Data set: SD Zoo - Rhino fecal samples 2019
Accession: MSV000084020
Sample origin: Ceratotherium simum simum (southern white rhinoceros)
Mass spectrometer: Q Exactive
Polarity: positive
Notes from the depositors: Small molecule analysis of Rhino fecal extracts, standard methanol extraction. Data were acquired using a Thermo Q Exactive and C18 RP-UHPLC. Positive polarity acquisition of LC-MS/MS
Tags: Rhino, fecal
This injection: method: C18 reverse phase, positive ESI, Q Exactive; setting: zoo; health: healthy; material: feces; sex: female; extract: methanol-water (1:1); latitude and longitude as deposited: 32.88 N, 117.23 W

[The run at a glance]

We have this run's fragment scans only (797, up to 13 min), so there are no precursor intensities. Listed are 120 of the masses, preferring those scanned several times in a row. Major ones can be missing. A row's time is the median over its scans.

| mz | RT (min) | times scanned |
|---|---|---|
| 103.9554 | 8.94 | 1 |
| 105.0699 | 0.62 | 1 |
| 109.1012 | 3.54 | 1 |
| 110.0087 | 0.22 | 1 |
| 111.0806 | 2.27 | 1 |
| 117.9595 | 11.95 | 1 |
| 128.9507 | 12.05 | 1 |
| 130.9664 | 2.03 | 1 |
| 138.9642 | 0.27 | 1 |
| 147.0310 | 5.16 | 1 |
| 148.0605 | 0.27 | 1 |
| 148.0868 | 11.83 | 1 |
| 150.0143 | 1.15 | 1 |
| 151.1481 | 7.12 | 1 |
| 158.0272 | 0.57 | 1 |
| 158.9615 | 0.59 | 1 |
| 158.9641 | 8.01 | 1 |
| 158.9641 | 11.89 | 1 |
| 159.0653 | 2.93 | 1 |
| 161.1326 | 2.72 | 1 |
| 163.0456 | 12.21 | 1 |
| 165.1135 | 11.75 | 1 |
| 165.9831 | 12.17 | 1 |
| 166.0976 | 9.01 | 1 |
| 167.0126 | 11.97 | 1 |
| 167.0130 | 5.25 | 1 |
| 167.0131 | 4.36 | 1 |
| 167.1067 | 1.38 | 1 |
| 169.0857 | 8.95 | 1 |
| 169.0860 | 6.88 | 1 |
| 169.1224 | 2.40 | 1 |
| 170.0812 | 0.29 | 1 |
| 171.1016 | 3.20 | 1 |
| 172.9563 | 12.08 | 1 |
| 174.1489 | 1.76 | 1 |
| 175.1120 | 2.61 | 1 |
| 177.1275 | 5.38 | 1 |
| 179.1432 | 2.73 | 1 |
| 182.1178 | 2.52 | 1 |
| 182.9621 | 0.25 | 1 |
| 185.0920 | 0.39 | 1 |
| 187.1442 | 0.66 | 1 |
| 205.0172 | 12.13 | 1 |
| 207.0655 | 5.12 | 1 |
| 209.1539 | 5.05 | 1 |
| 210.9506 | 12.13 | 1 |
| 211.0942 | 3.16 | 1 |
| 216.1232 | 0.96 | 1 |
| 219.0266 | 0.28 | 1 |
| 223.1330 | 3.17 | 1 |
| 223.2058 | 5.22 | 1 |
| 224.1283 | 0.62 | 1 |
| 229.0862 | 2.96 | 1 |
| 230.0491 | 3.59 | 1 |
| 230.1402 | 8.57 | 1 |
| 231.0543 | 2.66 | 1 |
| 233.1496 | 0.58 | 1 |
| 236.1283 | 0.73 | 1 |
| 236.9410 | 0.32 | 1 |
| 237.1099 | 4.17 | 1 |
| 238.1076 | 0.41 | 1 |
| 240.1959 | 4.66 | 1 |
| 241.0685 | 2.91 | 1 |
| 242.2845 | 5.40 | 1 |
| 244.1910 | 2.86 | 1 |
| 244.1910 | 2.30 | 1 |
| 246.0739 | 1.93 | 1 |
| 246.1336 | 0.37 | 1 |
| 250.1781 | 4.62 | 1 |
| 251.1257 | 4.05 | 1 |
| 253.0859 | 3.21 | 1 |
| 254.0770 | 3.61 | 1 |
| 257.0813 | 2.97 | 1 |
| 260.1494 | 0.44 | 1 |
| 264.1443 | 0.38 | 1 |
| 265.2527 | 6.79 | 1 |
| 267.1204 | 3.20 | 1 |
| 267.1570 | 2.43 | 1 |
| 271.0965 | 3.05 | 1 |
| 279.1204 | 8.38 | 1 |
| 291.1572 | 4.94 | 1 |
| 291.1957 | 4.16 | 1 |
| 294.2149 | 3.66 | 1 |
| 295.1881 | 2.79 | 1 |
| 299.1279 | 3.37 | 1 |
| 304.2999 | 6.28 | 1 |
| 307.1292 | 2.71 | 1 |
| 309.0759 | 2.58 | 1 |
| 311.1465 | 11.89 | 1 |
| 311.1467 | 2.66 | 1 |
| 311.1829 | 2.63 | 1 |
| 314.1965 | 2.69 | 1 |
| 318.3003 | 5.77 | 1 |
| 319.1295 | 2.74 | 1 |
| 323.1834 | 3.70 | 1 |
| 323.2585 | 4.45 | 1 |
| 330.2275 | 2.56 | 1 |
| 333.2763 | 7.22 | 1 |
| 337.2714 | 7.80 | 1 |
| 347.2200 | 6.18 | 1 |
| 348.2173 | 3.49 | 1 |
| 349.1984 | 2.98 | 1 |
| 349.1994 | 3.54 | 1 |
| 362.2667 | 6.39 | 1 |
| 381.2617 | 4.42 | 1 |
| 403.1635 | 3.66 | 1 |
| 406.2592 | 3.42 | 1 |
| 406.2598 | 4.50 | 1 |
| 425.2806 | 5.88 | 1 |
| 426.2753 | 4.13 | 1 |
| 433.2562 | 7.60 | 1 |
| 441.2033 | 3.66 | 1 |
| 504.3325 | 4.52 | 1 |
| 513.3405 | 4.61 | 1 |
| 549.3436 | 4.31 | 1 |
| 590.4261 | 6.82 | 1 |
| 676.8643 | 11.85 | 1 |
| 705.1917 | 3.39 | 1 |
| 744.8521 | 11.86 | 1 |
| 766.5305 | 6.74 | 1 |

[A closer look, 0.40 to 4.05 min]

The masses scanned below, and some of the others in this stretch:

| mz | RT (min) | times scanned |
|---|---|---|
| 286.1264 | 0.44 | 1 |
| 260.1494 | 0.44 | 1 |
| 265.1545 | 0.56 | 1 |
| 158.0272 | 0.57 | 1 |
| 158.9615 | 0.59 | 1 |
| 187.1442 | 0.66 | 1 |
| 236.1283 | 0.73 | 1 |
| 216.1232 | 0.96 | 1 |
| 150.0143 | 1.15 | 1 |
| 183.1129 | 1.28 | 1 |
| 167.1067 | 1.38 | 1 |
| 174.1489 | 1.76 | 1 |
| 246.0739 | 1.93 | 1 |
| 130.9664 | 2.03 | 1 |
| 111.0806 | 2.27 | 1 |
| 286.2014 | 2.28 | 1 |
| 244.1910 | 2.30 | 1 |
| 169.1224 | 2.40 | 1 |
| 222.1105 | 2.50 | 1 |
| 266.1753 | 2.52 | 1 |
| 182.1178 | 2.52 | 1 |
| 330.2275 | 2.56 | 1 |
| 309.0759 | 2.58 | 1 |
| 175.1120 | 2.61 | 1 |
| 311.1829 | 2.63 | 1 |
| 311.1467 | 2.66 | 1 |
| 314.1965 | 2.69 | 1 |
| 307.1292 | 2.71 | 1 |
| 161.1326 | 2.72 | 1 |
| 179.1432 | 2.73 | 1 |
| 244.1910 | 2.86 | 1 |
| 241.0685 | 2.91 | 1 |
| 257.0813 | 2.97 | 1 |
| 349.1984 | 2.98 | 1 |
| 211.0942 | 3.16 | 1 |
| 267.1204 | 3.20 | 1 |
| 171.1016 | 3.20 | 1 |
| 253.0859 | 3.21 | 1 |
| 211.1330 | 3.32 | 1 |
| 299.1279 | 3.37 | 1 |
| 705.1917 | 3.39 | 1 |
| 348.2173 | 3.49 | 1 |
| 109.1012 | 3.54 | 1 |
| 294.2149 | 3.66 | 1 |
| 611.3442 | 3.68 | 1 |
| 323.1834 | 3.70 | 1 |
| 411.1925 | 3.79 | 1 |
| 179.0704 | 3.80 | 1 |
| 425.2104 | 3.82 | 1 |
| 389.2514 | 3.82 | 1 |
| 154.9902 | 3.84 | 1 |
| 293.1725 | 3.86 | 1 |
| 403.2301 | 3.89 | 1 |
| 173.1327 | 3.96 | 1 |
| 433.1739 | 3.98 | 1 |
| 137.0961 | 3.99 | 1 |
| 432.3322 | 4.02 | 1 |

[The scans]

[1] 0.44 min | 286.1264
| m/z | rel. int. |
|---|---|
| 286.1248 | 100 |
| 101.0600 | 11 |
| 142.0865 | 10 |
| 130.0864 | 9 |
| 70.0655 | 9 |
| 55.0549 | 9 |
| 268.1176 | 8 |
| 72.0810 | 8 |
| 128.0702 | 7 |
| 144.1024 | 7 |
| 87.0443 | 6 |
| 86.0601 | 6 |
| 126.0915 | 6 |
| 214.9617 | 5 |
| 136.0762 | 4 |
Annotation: Likely formula C11H21NO6 ([M+Na]+, ion C11H21NNaO6+). (p = 0.92). Likely class: Carboxylic acids and derivatives. Another ion of the same compound would help confirm this.
Peak formulas, by exact mass:
- 286.1248 = C11H21NNaO6+ precursor
- 144.1024 = C7H14NO2+
- 142.0865 = C7H12NO2+
- 136.0762 = C8H10NO+
- 130.0864 = C6H12NO2+
- 128.0702 = C6H10NO2+
- 126.0915 = C7H12NO+
- 101.0600 = C5H9O2+
- 87.0443 = C4H7O2+
- 86.0601 = C4H8NO+
- 72.0810 = C4H10N+
- 70.0655 = C4H8N+
- 55.0549 = C4H7+

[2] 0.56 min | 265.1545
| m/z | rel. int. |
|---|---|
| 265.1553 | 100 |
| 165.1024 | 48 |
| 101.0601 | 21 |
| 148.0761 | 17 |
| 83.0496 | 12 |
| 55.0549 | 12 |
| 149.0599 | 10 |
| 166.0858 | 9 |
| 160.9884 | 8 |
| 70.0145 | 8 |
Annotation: Ion formula C14H21N2O3+; adduct and structure open. (p = 0.96).
Peak formulas, by exact mass:
- 265.1553 = C14H21N2O3+ precursor
- 166.0858 = C9H12NO2+ loss of C5H9NO
- 165.1024 = C9H13N2O+
- 149.0599 = C9H9O2+
- 148.0761 = C9H10NO+
- 101.0601 = C5H9O2+
- 83.0496 = C5H7O+
- 55.0549 = C4H7+

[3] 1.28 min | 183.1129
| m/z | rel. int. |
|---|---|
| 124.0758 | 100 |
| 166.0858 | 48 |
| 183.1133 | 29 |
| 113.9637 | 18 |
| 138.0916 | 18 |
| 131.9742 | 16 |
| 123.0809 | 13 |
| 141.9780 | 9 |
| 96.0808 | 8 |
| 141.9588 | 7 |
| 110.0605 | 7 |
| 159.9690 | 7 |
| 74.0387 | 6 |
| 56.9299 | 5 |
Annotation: Ion formula C9H15N2O2+; adduct and structure open. (p = 1.00).
Peak formulas, by exact mass:
- 183.1133 = C9H15N2O2+ precursor
- 166.0858 = C9H12NO2+ loss of NH3
- 138.0916 = C8H12NO+ loss of CH3NO
- 124.0758 = C7H10NO+ loss of C2H5NO
- 123.0809 = C8H11O+ loss of CH4N2O
- 110.0605 = C6H8NO+ loss of C3H7NO
- 96.0808 = C6H10N+ loss of C3H5NO2

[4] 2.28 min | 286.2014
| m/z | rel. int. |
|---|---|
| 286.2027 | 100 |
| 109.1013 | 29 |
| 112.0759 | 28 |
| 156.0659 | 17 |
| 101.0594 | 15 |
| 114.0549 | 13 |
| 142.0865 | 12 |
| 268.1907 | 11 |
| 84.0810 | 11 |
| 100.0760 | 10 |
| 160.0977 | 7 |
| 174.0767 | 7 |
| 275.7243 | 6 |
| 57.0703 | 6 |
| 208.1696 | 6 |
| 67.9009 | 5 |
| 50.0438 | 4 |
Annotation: Ion formula C15H28NO4+; adduct and structure open. (p = 1.00).
Peak formulas, by exact mass:
- 286.2027 = C15H28NO4+ precursor
- 268.1907 = C15H26NO3+ loss of H2O
- 208.1696 = C13H22NO+ loss of C2H6O3
- 174.0767 = C7H12NO4+
- 160.0977 = C7H14NO3+
- 156.0659 = C7H10NO3+
- 142.0865 = C7H12NO2+
- 114.0549 = C5H8NO2+
- 112.0759 = C6H10NO+
- 109.1013 = C8H13+
- 101.0594 = C5H9O2+
- 100.0760 = C5H10NO+
- 84.0810 = C5H10N+
- 57.0703 = C4H9+

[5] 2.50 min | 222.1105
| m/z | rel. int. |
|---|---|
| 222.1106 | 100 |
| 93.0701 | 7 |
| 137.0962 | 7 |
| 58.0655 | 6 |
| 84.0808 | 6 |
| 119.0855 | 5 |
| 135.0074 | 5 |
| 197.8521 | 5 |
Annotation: Ion formula C10H17NNaO3+; adduct and structure open. Another ion of the same compound would help confirm this. (p = 0.93).
Peak formulas, by exact mass:
- 222.1106 = C10H17NNaO3+ precursor
- 137.0962 = C9H13O+ loss of CH4NNaO2
- 119.0855 = C9H11+
- 93.0701 = C7H9+
- 84.0808 = C5H10N+
- 58.0655 = C3H8N+

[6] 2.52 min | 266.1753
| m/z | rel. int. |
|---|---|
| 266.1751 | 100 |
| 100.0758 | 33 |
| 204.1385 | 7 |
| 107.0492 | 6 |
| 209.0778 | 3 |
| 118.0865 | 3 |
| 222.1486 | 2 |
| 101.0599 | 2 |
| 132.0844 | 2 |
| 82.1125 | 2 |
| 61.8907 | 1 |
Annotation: Ion formula C15H24NO3+; adduct and structure open. (p = 1.00).
Peak formulas, by exact mass:
- 266.1751 = C15H24NO3+ precursor
- 222.1486 = C13H20NO2+ loss of C2H4O
- 204.1385 = C13H18NO+ loss of C2H6O2
- 118.0865 = C5H12NO2+
- 107.0492 = C7H7O+
- 101.0599 = C5H9O2+
- 100.0758 = C5H10NO+

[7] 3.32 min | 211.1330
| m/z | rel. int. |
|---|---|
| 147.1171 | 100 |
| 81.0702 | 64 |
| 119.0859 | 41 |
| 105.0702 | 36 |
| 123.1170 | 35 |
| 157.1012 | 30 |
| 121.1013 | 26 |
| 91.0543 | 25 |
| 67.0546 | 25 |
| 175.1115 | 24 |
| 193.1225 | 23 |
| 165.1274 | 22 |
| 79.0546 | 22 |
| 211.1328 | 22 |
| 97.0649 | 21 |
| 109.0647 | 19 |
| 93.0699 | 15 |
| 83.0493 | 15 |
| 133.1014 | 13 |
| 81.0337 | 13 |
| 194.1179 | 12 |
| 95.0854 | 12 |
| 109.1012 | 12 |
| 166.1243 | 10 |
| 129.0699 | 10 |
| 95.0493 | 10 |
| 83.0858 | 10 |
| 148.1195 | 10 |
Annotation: Level 3: related to FA 12:2;O2, with -H2O (-18.0106 Da). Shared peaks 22, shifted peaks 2. Ion formula C12H19O3+. The formula is firmer than the structure.
Peak formulas, by exact mass:
- 211.1328 = C12H19O3+ precursor
- 193.1225 = C12H17O2+ loss of H2O
- 175.1115 = C12H15O+ loss of 2 H2O
- 165.1274 = C11H17O+ loss of CH2O2
- 157.1012 = C12H13+ loss of 3 H2O
- 147.1171 = C11H15+ loss of CH2O2 + H2O
- 133.1014 = C10H13+ loss of C2H6O3
- 129.0699 = C10H9+
- 123.1170 = C9H15+ loss of C3H4O3
- 121.1013 = C9H13+ loss of C3H6O3
- 119.0859 = C9H11+ loss of C3H8O3
- 109.1012 = C8H13+
- 109.0647 = C7H9O+
- 105.0702 = C8H9+
- 97.0649 = C6H9O+
- 95.0854 = C7H11+
- 95.0493 = C6H7O+
- 93.0699 = C7H9+
- 91.0543 = C7H7+
- 83.0858 = C6H11+
- 83.0493 = C5H7O+
- 81.0702 = C6H9+
- 79.0546 = C6H7+
- 67.0546 = C5H7+

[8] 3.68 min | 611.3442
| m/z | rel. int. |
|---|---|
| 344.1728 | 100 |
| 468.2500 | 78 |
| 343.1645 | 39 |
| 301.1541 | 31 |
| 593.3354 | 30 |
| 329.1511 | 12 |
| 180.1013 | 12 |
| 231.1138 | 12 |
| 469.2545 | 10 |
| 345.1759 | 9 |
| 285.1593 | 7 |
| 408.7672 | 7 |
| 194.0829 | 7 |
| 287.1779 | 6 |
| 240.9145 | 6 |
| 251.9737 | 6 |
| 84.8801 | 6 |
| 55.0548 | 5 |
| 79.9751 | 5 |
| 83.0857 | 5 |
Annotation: Likely formula C33H46N4O7 ([M+H]+, ion C33H47N4O7+). (p = 0.95). Likely class: Tetrapyrroles and derivatives.
Peak formulas, by exact mass:
- 593.3354 = C33H45N4O6+ loss of H2O
- 468.2500 = C26H34N3O5+
- 344.1728 = C19H24N2O4+•
- 301.1541 = C17H21N2O3+
- 285.1593 = C17H21N2O2+
- 231.1138 = C13H15N2O2+
- 180.1013 = C10H14NO2+
- 83.0857 = C6H11+
- 55.0548 = C4H7+

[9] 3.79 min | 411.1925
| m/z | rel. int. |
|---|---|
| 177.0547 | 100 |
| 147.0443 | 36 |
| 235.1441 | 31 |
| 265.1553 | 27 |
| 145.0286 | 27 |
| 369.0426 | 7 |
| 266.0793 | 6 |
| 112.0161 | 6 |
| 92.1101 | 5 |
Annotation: Likely COc1cc(C=CC(=O)NCCCCNC(=O)C=Cc2ccc(O)cc2)ccc1O (C23H26N2O5, [M+H]+). (p = 0.71). Likely class: Cinnamic acids and derivatives.
Structure candidates for C23H26N2O5 [M+H]+, most likely first:
- COc1cc(C=CC(=O)NCCCCNC(=O)C=Cc2ccc(O)cc2)ccc1O 71%
- Coumaroyl feruloylputrescine, COc1cc(C=CC(=O)N(CCCCN)C(=O)C=Cc2ccc(O)cc2)ccc1O 4%
- not listed 25%
Peak formulas, by exact mass:
- 265.1553 = C14H21N2O3+
- 235.1441 = C13H19N2O2+ from *NCCCCNC(=O)C=Cc1ccc(O)cc1
- 177.0547 = C10H9O3+ feruloyl acylium
- 147.0443 = C9H7O2+ coumaroyl acylium
- 145.0286 = C9H5O2+

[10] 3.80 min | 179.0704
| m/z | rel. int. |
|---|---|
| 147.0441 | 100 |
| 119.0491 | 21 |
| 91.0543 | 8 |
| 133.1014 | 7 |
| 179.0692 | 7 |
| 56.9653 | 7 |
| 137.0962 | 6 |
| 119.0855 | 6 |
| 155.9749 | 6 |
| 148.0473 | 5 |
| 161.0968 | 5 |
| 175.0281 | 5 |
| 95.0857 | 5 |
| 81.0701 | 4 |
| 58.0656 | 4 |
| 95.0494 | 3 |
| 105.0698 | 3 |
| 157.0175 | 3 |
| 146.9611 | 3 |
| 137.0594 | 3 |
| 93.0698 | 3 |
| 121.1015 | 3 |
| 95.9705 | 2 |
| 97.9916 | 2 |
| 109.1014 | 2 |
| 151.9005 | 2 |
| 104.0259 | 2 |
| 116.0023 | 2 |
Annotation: Tentatively Methyl 4-hydroxycinnamate, COC(=O)C=Cc1ccc(O)cc1 (C10H10O3, [M+H]+). (p = 0.64). Likely class: Cinnamic acids and derivatives.
Structure candidates for C10H10O3 [M+H]+, most likely first:
- Methyl 4-hydroxycinnamate, COC(=O)C=Cc1ccc(O)cc1 64%
- methyl (2E)-3-(3-hydroxyphenyl)acrylate, COC(=O)C=Cc1cccc(O)c1 4%
- not listed 32%
Peak formulas, by exact mass:
- 179.0692 = C10H11O3+ precursor
- 147.0441 = C9H7O2+ loss of CH4O
- 119.0491 = C8H7O+ loss of C2H4O2
- 95.0857 = C7H11+ loss of C3O3
- 91.0543 = C7H7+ loss of C3H4O3

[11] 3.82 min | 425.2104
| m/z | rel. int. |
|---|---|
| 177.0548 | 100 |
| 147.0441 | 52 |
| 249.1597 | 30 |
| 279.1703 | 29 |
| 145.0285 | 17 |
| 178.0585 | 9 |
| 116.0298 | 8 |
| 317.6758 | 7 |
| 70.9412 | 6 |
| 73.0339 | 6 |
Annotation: Ranked ion formulas (unconfirmed): C21H33N2O5S+, score 0.38. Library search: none.

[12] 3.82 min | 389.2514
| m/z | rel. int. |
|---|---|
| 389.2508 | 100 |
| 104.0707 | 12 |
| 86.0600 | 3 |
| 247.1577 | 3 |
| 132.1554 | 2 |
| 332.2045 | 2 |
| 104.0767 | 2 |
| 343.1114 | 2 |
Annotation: Small ions: 104.0707 C4H10NO2+, 86.0600 C4H8NO+. Formula: undetermined. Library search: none.

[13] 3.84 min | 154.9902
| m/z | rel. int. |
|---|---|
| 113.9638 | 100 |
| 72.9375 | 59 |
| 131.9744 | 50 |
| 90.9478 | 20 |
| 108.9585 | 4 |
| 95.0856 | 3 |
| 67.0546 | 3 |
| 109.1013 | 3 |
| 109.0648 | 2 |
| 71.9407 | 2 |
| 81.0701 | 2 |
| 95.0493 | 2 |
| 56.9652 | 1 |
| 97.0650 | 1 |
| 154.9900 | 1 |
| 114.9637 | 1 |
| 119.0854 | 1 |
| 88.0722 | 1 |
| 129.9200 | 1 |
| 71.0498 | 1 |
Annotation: Reads as inorganic or metal-containing ion. (p = 0.80)

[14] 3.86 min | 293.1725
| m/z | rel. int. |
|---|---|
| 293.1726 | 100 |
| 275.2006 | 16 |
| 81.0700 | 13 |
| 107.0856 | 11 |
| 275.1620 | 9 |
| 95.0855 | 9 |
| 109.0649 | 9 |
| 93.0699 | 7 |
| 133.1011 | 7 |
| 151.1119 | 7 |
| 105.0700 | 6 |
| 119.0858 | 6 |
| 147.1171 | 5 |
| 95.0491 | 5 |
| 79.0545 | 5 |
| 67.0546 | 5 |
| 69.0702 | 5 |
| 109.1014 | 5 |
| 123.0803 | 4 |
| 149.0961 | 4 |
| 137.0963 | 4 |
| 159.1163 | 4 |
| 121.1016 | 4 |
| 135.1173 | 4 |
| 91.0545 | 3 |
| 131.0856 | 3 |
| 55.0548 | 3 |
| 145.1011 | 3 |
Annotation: Likely formula C15H26O4 ([M+Na]+, ion C15H26NaO4+). (p = 0.75).
Peak formulas, by exact mass:
- 293.1726 = C15H26NaO4+ precursor
- 275.1620 = C15H24NaO3+ loss of H2O
- 159.1163 = C12H15+
- 151.1119 = C10H15O+
- 149.0961 = C10H13O+
- 147.1171 = C11H15+
- 145.1011 = C11H13+
- 137.0963 = C9H13O+
- 135.1173 = C10H15+
- 133.1011 = C10H13+
- 131.0856 = C10H11+
- 123.0803 = C8H11O+
- 121.1016 = C9H13+
- 119.0858 = C9H11+
- 109.1014 = C8H13+
- 109.0649 = C7H9O+
- 107.0856 = C8H11+
- 105.0700 = C8H9+
- 95.0855 = C7H11+
- 95.0491 = C6H7O+
- 93.0699 = C7H9+
- 91.0545 = C7H7+
- 81.0700 = C6H9+
- 79.0545 = C6H7+
- 69.0702 = C5H9+
- 67.0546 = C5H7+
- 55.0548 = C4H7+

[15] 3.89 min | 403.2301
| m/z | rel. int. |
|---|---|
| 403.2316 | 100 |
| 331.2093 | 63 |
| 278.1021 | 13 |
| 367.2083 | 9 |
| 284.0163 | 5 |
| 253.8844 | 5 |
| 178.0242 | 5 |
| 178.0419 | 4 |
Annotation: Likely formula C18H36O8 ([M+Na]+, ion C18H36NaO8+). A better scan would help confirm this. (p = 0.90).
Structure candidates for C18H36O8 [M+Na]+, most likely first:
- CCC(C)COCCOCCOCCOCCOCCOCCC(=O)O 22%
- CC(O)COC(C)COC(C)COC(C)COC(C)COCCC(=O)O 21%
- CCCCCOCCOCCOCCOCCOCCOCCC(=O)O 4%
- not listed 53%
Peak formulas, by exact mass:
- 403.2316 = C18H36NaO8+ precursor
- 331.2093 = C15H32NaO6+ loss of C3H4O2

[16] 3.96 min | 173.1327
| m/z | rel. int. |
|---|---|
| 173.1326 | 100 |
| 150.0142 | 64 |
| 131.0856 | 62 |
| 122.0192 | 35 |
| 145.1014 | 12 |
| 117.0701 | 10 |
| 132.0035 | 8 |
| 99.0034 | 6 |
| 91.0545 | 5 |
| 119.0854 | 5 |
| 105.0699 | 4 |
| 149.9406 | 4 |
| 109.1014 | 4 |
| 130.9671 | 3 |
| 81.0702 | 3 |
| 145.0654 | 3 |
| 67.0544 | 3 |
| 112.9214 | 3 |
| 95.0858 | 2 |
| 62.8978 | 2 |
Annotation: Ion formula C13H17+; adduct and structure open.

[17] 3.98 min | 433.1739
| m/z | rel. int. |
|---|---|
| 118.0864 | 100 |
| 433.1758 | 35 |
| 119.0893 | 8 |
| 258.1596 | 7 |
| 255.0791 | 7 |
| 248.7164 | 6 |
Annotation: Ion formula probably C23H26N2NaO5+. Another ion of the same compound would help confirm this. (p = 0.70).
Peak formulas, by exact mass:
- 433.1758 = C23H26N2NaO5+ precursor
- 255.0791 = C17H12NaO+
- 118.0864 = C5H12NO2+

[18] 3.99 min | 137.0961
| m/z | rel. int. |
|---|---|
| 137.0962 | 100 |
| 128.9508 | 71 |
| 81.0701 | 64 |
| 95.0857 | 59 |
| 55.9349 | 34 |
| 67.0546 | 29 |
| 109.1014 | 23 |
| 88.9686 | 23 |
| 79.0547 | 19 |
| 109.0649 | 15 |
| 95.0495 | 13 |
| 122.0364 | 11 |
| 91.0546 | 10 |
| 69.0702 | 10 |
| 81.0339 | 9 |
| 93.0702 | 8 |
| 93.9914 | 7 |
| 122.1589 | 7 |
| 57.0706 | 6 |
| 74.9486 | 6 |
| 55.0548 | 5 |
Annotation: Ion formula C9H13O+; adduct and structure open. (p = 1.00).
Peak formulas, by exact mass:
- 137.0962 = C9H13O+ precursor
- 109.1014 = C8H13+ loss of CO
- 109.0649 = C7H9O+ loss of C2H4
- 95.0857 = C7H11+ loss of C2H2O
- 95.0495 = C6H7O+ loss of C3H6
- 93.0702 = C7H9+ loss of C2H4O
- 91.0546 = C7H7+ loss of C2H6O
- 81.0701 = C6H9+ loss of C3H4O
- 81.0339 = C5H5O+ loss of C4H8
- 79.0547 = C6H7+ loss of C3H6O
- 69.0702 = C5H9+ loss of C4H4O
- 67.0546 = C5H7+ loss of C4H6O
- 57.0706 = C4H9+ loss of C5H4O
- 55.0548 = C4H7+ loss of C5H6O

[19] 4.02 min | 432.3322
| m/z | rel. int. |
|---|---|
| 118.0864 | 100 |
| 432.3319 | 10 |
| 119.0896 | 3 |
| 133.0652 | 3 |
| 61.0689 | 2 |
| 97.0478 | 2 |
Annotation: Ion formula probably C23H46NO6+. Another ion of the same compound would help confirm this. (p = 0.72).
Peak formulas, by exact mass:
- 432.3319 = C23H46NO6+ precursor
- 118.0864 = C5H12NO2+

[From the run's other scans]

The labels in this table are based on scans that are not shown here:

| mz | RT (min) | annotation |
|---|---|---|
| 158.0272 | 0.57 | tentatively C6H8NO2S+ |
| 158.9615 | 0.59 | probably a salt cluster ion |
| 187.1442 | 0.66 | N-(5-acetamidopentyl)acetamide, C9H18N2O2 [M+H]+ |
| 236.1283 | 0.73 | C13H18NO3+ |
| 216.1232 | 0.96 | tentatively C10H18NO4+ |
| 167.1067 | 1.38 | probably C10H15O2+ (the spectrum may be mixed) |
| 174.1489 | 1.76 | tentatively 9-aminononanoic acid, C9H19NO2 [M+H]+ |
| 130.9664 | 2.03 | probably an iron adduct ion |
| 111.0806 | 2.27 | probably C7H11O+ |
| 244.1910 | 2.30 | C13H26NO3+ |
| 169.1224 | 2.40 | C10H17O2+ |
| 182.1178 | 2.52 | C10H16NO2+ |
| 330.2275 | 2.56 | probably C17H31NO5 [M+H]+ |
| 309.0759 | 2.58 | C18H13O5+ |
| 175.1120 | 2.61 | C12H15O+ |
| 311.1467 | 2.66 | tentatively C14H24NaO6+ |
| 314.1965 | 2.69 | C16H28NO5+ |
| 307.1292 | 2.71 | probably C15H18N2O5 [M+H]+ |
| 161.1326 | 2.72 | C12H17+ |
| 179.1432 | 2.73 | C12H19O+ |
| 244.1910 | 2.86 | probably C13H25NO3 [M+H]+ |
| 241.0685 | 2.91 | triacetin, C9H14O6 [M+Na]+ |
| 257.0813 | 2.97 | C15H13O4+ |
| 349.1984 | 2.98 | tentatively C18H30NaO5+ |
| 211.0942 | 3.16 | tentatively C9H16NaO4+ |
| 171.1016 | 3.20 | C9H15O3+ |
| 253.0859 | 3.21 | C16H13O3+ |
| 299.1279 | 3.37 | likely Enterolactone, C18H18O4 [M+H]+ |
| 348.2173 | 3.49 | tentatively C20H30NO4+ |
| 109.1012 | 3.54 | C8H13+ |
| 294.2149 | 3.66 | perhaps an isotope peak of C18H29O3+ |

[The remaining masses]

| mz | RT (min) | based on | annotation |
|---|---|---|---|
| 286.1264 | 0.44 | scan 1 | probably C11H21NO6 [M+Na]+ |
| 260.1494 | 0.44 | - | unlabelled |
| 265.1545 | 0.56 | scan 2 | C14H21N2O3+ |
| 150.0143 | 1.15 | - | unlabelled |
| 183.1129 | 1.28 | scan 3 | C9H15N2O2+ |
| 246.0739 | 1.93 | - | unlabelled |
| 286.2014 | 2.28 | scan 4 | C15H28NO4+ |
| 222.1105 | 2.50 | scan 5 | probably C10H17NNaO3+ |
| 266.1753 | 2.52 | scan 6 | C15H24NO3+ |
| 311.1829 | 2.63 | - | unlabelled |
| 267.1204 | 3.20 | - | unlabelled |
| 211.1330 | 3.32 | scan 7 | C12H19O3+ |
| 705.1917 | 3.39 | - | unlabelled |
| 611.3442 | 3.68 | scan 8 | probably C33H46N4O7 [M+H]+ |
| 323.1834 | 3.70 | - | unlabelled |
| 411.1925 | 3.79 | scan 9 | likely COc1cc(C=CC(=O)NCCCCNC(=O)C=Cc2ccc(O)cc2)ccc1O, C23H26N2O5 [M+H]+ |
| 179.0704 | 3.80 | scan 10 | tentatively Methyl 4-hydroxycinnamate, C10H10O3 [M+H]+ |
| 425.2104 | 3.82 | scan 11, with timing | probably [M+2Na-H]+ of the molecule that gives 403.2301 (C18H36O8) |
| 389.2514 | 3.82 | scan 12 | unlabelled |
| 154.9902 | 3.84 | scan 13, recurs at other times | probably an inorganic or metal-containing ion (perhaps background, or a peak's tail) |
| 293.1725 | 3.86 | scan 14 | probably C15H26O4 [M+Na]+ |
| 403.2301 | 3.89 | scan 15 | probably C18H36O8 [M+Na]+ |
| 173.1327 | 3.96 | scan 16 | probably C13H17+ |
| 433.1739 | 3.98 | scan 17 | tentatively C23H26N2NaO5+ |
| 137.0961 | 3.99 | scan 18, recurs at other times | C9H13O+ (perhaps background, or a peak's tail) |
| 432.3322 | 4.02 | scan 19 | tentatively C23H46NO6+ |

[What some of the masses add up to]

- At 3.89 min, 2 masses probably come from one molecule, C18H36O8: 403.2301 [M+Na]+ and 425.2104 [M+2Na-H]+.